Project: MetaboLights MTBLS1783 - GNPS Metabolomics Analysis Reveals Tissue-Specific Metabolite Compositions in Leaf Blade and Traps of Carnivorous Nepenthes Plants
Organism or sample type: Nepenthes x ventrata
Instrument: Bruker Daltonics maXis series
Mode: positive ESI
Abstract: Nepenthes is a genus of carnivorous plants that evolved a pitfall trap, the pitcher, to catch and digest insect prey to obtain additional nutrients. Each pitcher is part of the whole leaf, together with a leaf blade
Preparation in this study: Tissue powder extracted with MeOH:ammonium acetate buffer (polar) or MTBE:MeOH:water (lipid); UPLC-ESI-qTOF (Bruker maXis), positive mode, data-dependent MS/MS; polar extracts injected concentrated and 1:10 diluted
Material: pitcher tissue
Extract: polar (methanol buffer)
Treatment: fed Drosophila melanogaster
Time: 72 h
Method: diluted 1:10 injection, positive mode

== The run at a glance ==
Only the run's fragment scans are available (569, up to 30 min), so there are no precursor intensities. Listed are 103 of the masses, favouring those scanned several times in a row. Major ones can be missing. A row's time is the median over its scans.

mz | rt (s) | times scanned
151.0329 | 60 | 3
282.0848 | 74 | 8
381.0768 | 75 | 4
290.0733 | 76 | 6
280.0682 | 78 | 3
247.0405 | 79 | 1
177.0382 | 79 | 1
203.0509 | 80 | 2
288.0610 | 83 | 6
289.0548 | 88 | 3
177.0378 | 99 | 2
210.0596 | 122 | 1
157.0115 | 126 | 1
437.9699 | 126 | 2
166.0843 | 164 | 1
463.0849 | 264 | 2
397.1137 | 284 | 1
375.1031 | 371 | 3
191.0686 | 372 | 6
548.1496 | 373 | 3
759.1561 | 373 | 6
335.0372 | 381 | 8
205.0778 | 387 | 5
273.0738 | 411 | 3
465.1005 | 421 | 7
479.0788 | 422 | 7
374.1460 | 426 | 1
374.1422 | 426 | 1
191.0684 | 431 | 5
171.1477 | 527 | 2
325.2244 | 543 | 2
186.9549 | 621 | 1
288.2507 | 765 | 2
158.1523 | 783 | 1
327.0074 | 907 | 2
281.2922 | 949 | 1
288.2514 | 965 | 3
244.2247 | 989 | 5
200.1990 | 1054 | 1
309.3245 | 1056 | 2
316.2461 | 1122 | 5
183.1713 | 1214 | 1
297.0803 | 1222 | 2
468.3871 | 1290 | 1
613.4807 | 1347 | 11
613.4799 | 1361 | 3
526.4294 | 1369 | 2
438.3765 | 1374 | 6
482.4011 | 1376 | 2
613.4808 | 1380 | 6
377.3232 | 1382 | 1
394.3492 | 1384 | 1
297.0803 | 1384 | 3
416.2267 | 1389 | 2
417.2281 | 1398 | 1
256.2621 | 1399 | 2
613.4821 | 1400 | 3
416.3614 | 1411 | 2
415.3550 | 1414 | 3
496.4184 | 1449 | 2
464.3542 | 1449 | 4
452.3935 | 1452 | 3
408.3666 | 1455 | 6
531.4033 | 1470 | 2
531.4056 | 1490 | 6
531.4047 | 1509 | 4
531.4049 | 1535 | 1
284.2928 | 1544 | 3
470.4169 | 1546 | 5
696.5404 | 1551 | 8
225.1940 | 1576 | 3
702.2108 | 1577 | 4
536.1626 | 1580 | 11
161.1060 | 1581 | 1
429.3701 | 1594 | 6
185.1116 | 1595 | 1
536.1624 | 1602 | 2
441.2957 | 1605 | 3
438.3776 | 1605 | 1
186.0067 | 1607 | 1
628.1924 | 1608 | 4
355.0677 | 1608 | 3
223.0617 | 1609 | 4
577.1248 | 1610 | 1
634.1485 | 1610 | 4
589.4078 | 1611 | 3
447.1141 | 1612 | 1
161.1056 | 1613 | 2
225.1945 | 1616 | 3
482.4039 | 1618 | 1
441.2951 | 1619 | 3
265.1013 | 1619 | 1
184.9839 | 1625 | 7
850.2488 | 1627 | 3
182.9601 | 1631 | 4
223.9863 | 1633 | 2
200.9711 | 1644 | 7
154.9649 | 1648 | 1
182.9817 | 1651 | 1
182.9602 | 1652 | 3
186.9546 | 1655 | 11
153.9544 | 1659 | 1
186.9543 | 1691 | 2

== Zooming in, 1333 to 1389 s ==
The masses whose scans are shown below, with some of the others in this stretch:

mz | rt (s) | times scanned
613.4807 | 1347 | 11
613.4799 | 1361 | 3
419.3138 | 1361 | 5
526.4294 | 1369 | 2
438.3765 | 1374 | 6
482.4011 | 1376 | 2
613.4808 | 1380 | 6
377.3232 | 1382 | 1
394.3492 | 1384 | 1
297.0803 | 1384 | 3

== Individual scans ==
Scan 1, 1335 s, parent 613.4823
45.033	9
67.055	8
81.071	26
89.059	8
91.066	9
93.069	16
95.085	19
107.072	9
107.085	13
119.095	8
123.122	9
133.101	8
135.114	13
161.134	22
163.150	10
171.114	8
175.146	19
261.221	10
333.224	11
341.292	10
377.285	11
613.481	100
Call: Best ion formula, uncertain: C39H65O5+.

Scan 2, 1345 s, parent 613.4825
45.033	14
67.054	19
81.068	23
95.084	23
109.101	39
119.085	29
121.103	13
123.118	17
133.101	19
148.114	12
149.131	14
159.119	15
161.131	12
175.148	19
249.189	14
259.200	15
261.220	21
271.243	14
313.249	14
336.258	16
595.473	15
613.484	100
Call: Best ion formula, uncertain: C39H65O5+.

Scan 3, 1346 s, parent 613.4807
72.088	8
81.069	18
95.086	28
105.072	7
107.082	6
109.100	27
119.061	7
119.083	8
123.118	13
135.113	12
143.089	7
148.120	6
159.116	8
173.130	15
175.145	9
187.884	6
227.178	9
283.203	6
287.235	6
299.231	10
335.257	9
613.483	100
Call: Best ion formula, uncertain: C39H65O5+.

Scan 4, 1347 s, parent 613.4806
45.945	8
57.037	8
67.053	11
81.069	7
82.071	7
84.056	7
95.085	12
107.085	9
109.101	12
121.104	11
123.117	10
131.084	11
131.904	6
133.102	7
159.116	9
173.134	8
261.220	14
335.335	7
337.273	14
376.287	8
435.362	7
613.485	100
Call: Best ion formula, uncertain: C39H65O5+.

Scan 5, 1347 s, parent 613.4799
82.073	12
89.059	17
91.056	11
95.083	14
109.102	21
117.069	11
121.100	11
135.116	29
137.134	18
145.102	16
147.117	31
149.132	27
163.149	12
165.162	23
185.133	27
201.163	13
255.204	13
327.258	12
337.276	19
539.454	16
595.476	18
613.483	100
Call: Best ion formula, uncertain: C39H65O5+.
Peaks: 109.102 C8H13+ | 117.069 C9H9+ | 121.100 C9H13+ | 135.116 C10H15+ | 145.102 C11H13+ | 147.117 C11H15+ | 149.132 C11H17+ | 163.149 C12H19+ | 185.133 C14H17+ | 201.163 C15H21+ | 595.476 C39H63O4+ loss of H2O | 613.483 C39H65O5+ precursor

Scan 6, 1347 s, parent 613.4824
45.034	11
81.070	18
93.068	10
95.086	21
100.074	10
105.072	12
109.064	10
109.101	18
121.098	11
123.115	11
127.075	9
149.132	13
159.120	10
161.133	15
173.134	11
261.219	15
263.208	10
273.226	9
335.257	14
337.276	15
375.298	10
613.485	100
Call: Best ion formula, uncertain: C39H65O5+.

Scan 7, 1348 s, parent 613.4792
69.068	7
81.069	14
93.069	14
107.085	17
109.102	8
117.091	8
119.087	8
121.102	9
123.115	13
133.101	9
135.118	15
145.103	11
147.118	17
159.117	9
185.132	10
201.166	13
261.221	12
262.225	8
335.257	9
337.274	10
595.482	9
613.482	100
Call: Ion C39H65O5+, likely [M+H]+ of C39H64O5; structure open.

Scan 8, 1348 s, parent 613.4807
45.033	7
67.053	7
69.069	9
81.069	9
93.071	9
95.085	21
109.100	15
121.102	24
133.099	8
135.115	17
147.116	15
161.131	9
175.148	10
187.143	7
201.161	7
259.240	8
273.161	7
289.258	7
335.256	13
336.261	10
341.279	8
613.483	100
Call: Ion C39H65O5+, likely [M+H]+ of C39H64O5; structure open.
Peaks: 45.033 C2H5O+ | 67.053 C5H7+ | 69.069 C5H9+ | 81.069 C6H9+ | 95.085 C7H11+ | 109.100 C8H13+ | 121.102 C9H13+ | 147.116 C11H15+ | 161.131 C12H17+ | 175.148 C13H19+ | 259.240 C19H31+ | 273.161 C21H21+ | 335.256 C21H35O3+ | 613.483 C39H65O5+ precursor

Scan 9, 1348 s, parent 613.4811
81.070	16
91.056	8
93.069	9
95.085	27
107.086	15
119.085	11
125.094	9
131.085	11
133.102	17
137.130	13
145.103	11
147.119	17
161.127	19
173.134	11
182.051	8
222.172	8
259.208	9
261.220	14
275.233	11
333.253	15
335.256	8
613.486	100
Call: Best ion formula, uncertain: C39H65O5+.

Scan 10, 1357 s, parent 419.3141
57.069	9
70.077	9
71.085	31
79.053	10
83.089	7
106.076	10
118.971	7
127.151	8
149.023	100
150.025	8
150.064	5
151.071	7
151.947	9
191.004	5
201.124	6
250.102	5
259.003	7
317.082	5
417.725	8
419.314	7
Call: Ion C26H43O4+, likely [M+H]+ of C26H42O4; structure open.
Peaks: 57.069 C4H9+ | 71.085 C5H11+ | 79.053 C6H7+ | 149.023 C8H5O3+ | 419.314 C26H43O4+ precursor
Chance of each structure for C26H42O4 [M+H]+: Diisononyl phthalate, CC(C)CCCCCCOC(=O)c1ccccc1C(=O)OCCCCCCC(C)C: 19% | bis(4,5,5-trimethylhexyl) benzene-1,2-dicarboxylate, CC(CCCOC(=O)c1ccccc1C(=O)OCCCC(C)C(C)(C)C)C(C)(C)C: 8% | Octyl decyl phthalate, CCCCCCCCCCOC(=O)c1ccccc1C(=O)OCCCCCCCC: 5% | bis(4,6-dimethylheptyl) benzene-1,2-dicarboxylate, CC(C)CC(C)CCCOC(=O)c1ccccc1C(=O)OCCCC(C)CC(C)C: 4% | bis(4,5-dimethylheptyl) benzene-1,2-dicarboxylate, CCC(C)C(C)CCCOC(=O)c1ccccc1C(=O)OCCCC(C)C(C)CC: 4% | something else: 60%

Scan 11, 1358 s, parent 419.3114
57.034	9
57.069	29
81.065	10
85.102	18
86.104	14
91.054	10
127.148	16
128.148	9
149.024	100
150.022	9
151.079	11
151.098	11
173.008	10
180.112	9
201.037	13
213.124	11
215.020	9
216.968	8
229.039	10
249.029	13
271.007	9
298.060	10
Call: Best ion formula, uncertain: C26H43O4+.
Peaks: 57.034 C3H5O+ | 57.069 C4H9+ | 85.102 C6H13+ | 91.054 C7H7+ | 127.148 C9H19+ | 149.024 C8H5O3+
Chance of each structure for C26H42O4 [M+H]+: Diisononyl phthalate, CC(C)CCCCCCOC(=O)c1ccccc1C(=O)OCCCCCCC(C)C: 26% | Octyl decyl phthalate, CCCCCCCCCCOC(=O)c1ccccc1C(=O)OCCCCCCCC: 4% | Bis(3,5,5-trimethylhexyl) phthalate, CC(CCOC(=O)c1ccccc1C(=O)OCCC(C)CC(C)(C)C)CC(C)(C)C: 3% | something else: 67%

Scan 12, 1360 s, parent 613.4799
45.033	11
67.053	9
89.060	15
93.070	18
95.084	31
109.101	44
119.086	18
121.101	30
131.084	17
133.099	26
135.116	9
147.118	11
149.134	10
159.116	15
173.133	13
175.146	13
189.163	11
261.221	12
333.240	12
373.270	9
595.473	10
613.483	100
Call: Ion C39H65O5+, likely [M+H]+ of C39H64O5; structure open. Likely class: Glycerolipids.
Peaks: 45.033 C2H5O+ | 93.070 C7H9+ | 95.084 C7H11+ | 109.101 C8H13+ | 119.086 C9H11+ | 121.101 C9H13+ | 135.116 C10H15+ | 159.116 C12H15+ | 173.133 C13H17+ | 189.163 C14H21+ | 261.221 C18H29O+ | 333.240 C21H33O3+ | 373.270 C24H37O3+ | 595.473 C39H63O4+ loss of H2O | 613.483 C39H65O5+ precursor

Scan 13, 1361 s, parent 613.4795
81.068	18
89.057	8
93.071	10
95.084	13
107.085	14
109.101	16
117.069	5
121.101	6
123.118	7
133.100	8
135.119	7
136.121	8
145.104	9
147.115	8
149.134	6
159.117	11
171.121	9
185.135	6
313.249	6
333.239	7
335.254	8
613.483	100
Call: Ion C39H65O5+, likely [M+H]+ of C39H64O5; structure open.
Peaks: 81.068 C6H9+ | 93.071 C7H9+ | 95.084 C7H11+ | 107.085 C8H11+ | 109.101 C8H13+ | 117.069 C9H9+ | 121.101 C9H13+ | 123.118 C9H15+ | 133.100 C10H13+ | 159.117 C12H15+ | 613.483 C39H65O5+ precursor

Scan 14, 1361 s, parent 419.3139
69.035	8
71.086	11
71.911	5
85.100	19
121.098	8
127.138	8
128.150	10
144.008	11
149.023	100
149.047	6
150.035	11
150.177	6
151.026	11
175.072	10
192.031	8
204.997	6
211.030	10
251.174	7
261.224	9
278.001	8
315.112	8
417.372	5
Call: Ion C26H43O4+, likely [M+H]+ of C26H42O4; structure open.
Peaks: 69.035 C4H5O+ | 71.086 C5H11+ | 85.100 C6H13+ | 149.023 C8H5O3+

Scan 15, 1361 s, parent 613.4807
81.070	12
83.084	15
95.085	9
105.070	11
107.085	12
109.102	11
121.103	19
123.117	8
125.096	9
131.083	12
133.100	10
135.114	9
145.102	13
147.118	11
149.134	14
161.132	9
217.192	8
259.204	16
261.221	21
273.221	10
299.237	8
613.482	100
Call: Ion C39H65O5+, likely [M+H]+ of C39H64O5; structure open.
Peaks: 81.070 C6H9+ | 83.084 C6H11+ | 95.085 C7H11+ | 105.070 C8H9+ | 107.085 C8H11+ | 109.102 C8H13+ | 123.117 C9H15+ | 125.096 C8H13O+ | 161.132 C12H17+ | 259.204 C18H27O+ | 261.221 C18H29O+ | 273.221 C19H29O+ | 299.237 C21H31O+ | 613.482 C39H65O5+ precursor

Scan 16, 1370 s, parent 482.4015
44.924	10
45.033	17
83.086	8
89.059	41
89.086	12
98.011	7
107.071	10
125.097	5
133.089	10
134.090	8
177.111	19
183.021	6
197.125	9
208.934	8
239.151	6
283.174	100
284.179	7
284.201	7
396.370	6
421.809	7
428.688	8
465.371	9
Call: Ion C25H56NO7+, likely [M+NH4]+ of C25H52O7; structure open. Likely class: Organooxygen compounds. This scan alone may not settle the call.
Peaks: 45.033 C2H5O+ | 83.086 C6H11+ | 107.071 C4H11O3+ | 283.174 C12H27O7+
Chance of each structure for C25H52O7 [M+NH4]+: CCCCCCCCCCCCCOCCOCCOCCOCCOCCOCCO: 22% | CCCCCCCCCCCC(C)OCCOCCOCCOCCOCCOCCO (in silico): 5% | something else: 73%

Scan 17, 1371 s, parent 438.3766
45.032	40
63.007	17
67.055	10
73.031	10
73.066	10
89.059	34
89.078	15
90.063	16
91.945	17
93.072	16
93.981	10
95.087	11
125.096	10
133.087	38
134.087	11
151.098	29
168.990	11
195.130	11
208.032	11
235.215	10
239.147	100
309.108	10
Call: Best ion formula, uncertain: C23H52NO6+. This scan alone may not settle the call.
Peaks: 63.007 CH3O3+ | 67.055 C5H7+ | 73.066 C4H9O+ | 95.087 C7H11+ | 125.096 C8H13O+ | 151.098 C9H13NO+• | 239.147 C10H23O6+

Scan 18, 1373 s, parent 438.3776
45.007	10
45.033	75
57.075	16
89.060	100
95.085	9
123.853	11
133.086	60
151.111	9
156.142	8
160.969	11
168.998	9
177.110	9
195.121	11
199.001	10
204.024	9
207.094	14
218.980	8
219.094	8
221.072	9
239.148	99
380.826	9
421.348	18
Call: Ion C23H52NO6+, likely [M+NH4]+ of C23H48O6; structure open. Likely class: Organooxygen compounds.
Peaks: 45.033 C2H5O+ | 95.085 C7H11+ | 151.111 C10H15O+ | 195.121 C8H19O5+ | 239.148 C10H23O6+
Chance of each structure for C23H48O6 [M+NH4]+: 2-[2-[2-[2-(2-tridecoxyethoxy)ethoxy]ethoxy]ethoxy]ethanol, CCCCCCCCCCCCCOCCOCCOCCOCCOCCO: 38% | CCCCCCCCCC(CCC)OCCOCCOCCOCCOCCO: 4% | CCCCCCCOCCOCCOCCOCCOCCOCCCCCC: 3% | something else: 55%

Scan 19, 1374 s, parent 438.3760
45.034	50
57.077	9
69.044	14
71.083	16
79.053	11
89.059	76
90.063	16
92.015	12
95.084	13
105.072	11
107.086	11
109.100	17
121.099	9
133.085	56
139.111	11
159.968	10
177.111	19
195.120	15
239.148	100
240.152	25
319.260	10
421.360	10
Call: Best ion formula, uncertain: C23H52NO6+.
Peaks: 45.034 C2H5O+ | 79.053 C6H7+ | 95.084 C7H11+ | 107.086 C8H11+ | 139.111 C9H15O+ | 239.148 C10H23O6+
Chance of each structure for C23H48O6 [M+NH4]+: 2-[2-[2-[2-(2-tridecoxyethoxy)ethoxy]ethoxy]ethoxy]ethanol, CCCCCCCCCCCCCOCCOCCOCCOCCOCCO: 38% | something else: 62%

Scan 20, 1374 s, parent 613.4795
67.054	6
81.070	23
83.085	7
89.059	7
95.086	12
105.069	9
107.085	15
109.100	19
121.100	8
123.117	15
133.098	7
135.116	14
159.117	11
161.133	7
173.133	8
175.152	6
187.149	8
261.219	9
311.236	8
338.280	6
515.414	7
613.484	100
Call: Ion C39H65O5+, likely [M+H]+ of C39H64O5; structure open.
Peaks: 67.054 C5H7+ | 81.070 C6H9+ | 83.085 C6H11+ | 95.086 C7H11+ | 105.069 C8H9+ | 107.085 C8H11+ | 109.100 C8H13+ | 121.100 C9H13+ | 123.117 C9H15+ | 135.116 C10H15+ | 159.117 C12H15+ | 161.133 C12H17+ | 173.133 C13H17+ | 187.149 C14H19+ | 261.219 C18H29O+ | 311.236 C22H31O+ | 613.484 C39H65O5+ precursor

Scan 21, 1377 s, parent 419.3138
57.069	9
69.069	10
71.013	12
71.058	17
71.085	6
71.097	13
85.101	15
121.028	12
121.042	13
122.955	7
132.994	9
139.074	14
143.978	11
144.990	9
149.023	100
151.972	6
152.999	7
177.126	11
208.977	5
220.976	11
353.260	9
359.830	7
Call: Ion C26H43O4+, likely [M+H]+ of C26H42O4; structure open. Likely class: Benzene and substituted derivatives.
Peaks: 57.069 C4H9+ | 69.069 C5H9+ | 71.013 C3H3O2+ | 71.085 C5H11+ | 85.101 C6H13+ | 121.028 C7H5O2+ | 139.074 C8H11O2+ | 149.023 C8H5O3+ | 177.126 C12H17O+

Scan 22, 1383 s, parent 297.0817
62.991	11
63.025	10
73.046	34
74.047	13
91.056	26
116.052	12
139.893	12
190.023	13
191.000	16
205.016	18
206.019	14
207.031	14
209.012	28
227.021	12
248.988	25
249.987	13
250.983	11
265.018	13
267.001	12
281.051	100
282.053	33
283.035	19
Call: Likely siloxane background ion.

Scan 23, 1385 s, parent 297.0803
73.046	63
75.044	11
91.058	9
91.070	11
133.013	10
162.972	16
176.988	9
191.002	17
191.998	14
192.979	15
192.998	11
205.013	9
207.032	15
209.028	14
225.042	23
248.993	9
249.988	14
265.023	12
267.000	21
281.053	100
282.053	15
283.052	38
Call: Likely siloxane background ion.

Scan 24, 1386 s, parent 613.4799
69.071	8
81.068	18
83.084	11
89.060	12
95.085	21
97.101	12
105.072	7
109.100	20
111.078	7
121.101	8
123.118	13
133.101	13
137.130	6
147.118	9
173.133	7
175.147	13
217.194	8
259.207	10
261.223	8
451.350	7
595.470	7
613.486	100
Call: Best ion formula, uncertain: C39H65O5+.
Peaks: 81.068 C6H9+ | 83.084 C6H11+ | 95.085 C7H11+ | 97.101 C7H13+ | 109.100 C8H13+ | 121.101 C9H13+ | 133.101 C10H13+ | 173.133 C13H17+ | 175.147 C13H19+ | 217.194 C16H25+ | 259.207 C18H27O+ | 595.470 C39H63O4+ loss of H2O | 613.486 C39H65O5+ precursor

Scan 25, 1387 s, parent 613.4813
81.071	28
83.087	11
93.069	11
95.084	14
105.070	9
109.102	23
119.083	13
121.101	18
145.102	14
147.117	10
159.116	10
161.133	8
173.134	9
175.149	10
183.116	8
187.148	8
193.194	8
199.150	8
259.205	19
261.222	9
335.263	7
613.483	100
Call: Ion C39H65O5+, likely [M+H]+ of C39H64O5; structure open.
Peaks: 81.071 C6H9+ | 93.069 C7H9+ | 95.084 C7H11+ | 105.070 C8H9+ | 109.102 C8H13+ | 121.101 C9H13+ | 145.102 C11H13+ | 147.117 C11H15+ | 159.116 C12H15+ | 161.133 C12H17+ | 175.149 C13H19+ | 183.116 C14H15+ | 187.148 C14H19+ | 193.194 C14H25+ | 259.205 C18H27O+ | 261.222 C18H29O+ | 613.483 C39H65O5+ precursor

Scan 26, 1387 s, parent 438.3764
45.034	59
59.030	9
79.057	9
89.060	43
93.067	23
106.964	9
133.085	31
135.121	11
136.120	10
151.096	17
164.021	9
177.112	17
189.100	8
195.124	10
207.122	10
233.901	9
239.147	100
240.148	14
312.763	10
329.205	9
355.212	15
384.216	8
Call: Best ion formula, uncertain: C23H52NO6+.
Peaks: 45.034 C2H5O+ | 151.096 C6H15O4+ | 207.122 C9H19O5+ | 239.147 C10H23O6+

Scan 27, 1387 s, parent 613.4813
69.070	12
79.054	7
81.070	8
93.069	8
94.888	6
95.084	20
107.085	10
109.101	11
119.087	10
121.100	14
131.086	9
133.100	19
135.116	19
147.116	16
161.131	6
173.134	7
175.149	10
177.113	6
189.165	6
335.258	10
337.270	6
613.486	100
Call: Best ion formula, uncertain: C39H65O5+.
Peaks: 69.070 C5H9+ | 79.054 C6H7+ | 81.070 C6H9+ | 93.069 C7H9+ | 95.084 C7H11+ | 107.085 C8H11+ | 109.101 C8H13+ | 121.100 C9H13+ | 131.086 C10H11+ | 133.100 C10H13+ | 135.116 C10H15+ | 147.116 C11H15+ | 335.258 C21H35O3+ | 613.486 C39H65O5+ precursor

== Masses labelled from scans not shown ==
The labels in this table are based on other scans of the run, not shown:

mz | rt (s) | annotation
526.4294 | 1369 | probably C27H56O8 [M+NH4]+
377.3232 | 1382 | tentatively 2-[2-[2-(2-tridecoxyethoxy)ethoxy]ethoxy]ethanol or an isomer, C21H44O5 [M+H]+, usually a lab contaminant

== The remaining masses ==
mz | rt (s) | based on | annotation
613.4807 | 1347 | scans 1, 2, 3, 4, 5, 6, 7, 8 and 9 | probably C39H64O5 [M+H]+
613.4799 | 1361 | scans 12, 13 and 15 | probably C39H64O5 [M+H]+
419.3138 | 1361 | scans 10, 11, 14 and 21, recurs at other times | probably C26H42O4 [M+H]+ (perhaps background, or a peak's tail)
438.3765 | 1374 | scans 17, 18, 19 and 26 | probably C23H48O6 [M+NH4]+
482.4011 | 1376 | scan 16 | probably C25H52O7 [M+NH4]+
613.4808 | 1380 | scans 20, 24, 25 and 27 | probably C39H64O5 [M+H]+
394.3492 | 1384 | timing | probably [M+NH4]+ of the molecule that gives 377.3232 (C21H44O5), usually a lab contaminant
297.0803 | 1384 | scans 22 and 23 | probably a siloxane background ion

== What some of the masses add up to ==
- At 1382 s, 2 masses probably come from one molecule, tentatively 2-[2-[2-(2-tridecoxyethoxy)ethoxy]ethoxy]ethanol or an isomer (C21H44O5), usually a lab contaminant: 377.3232 [M+H]+ and 394.3492 [M+NH4]+.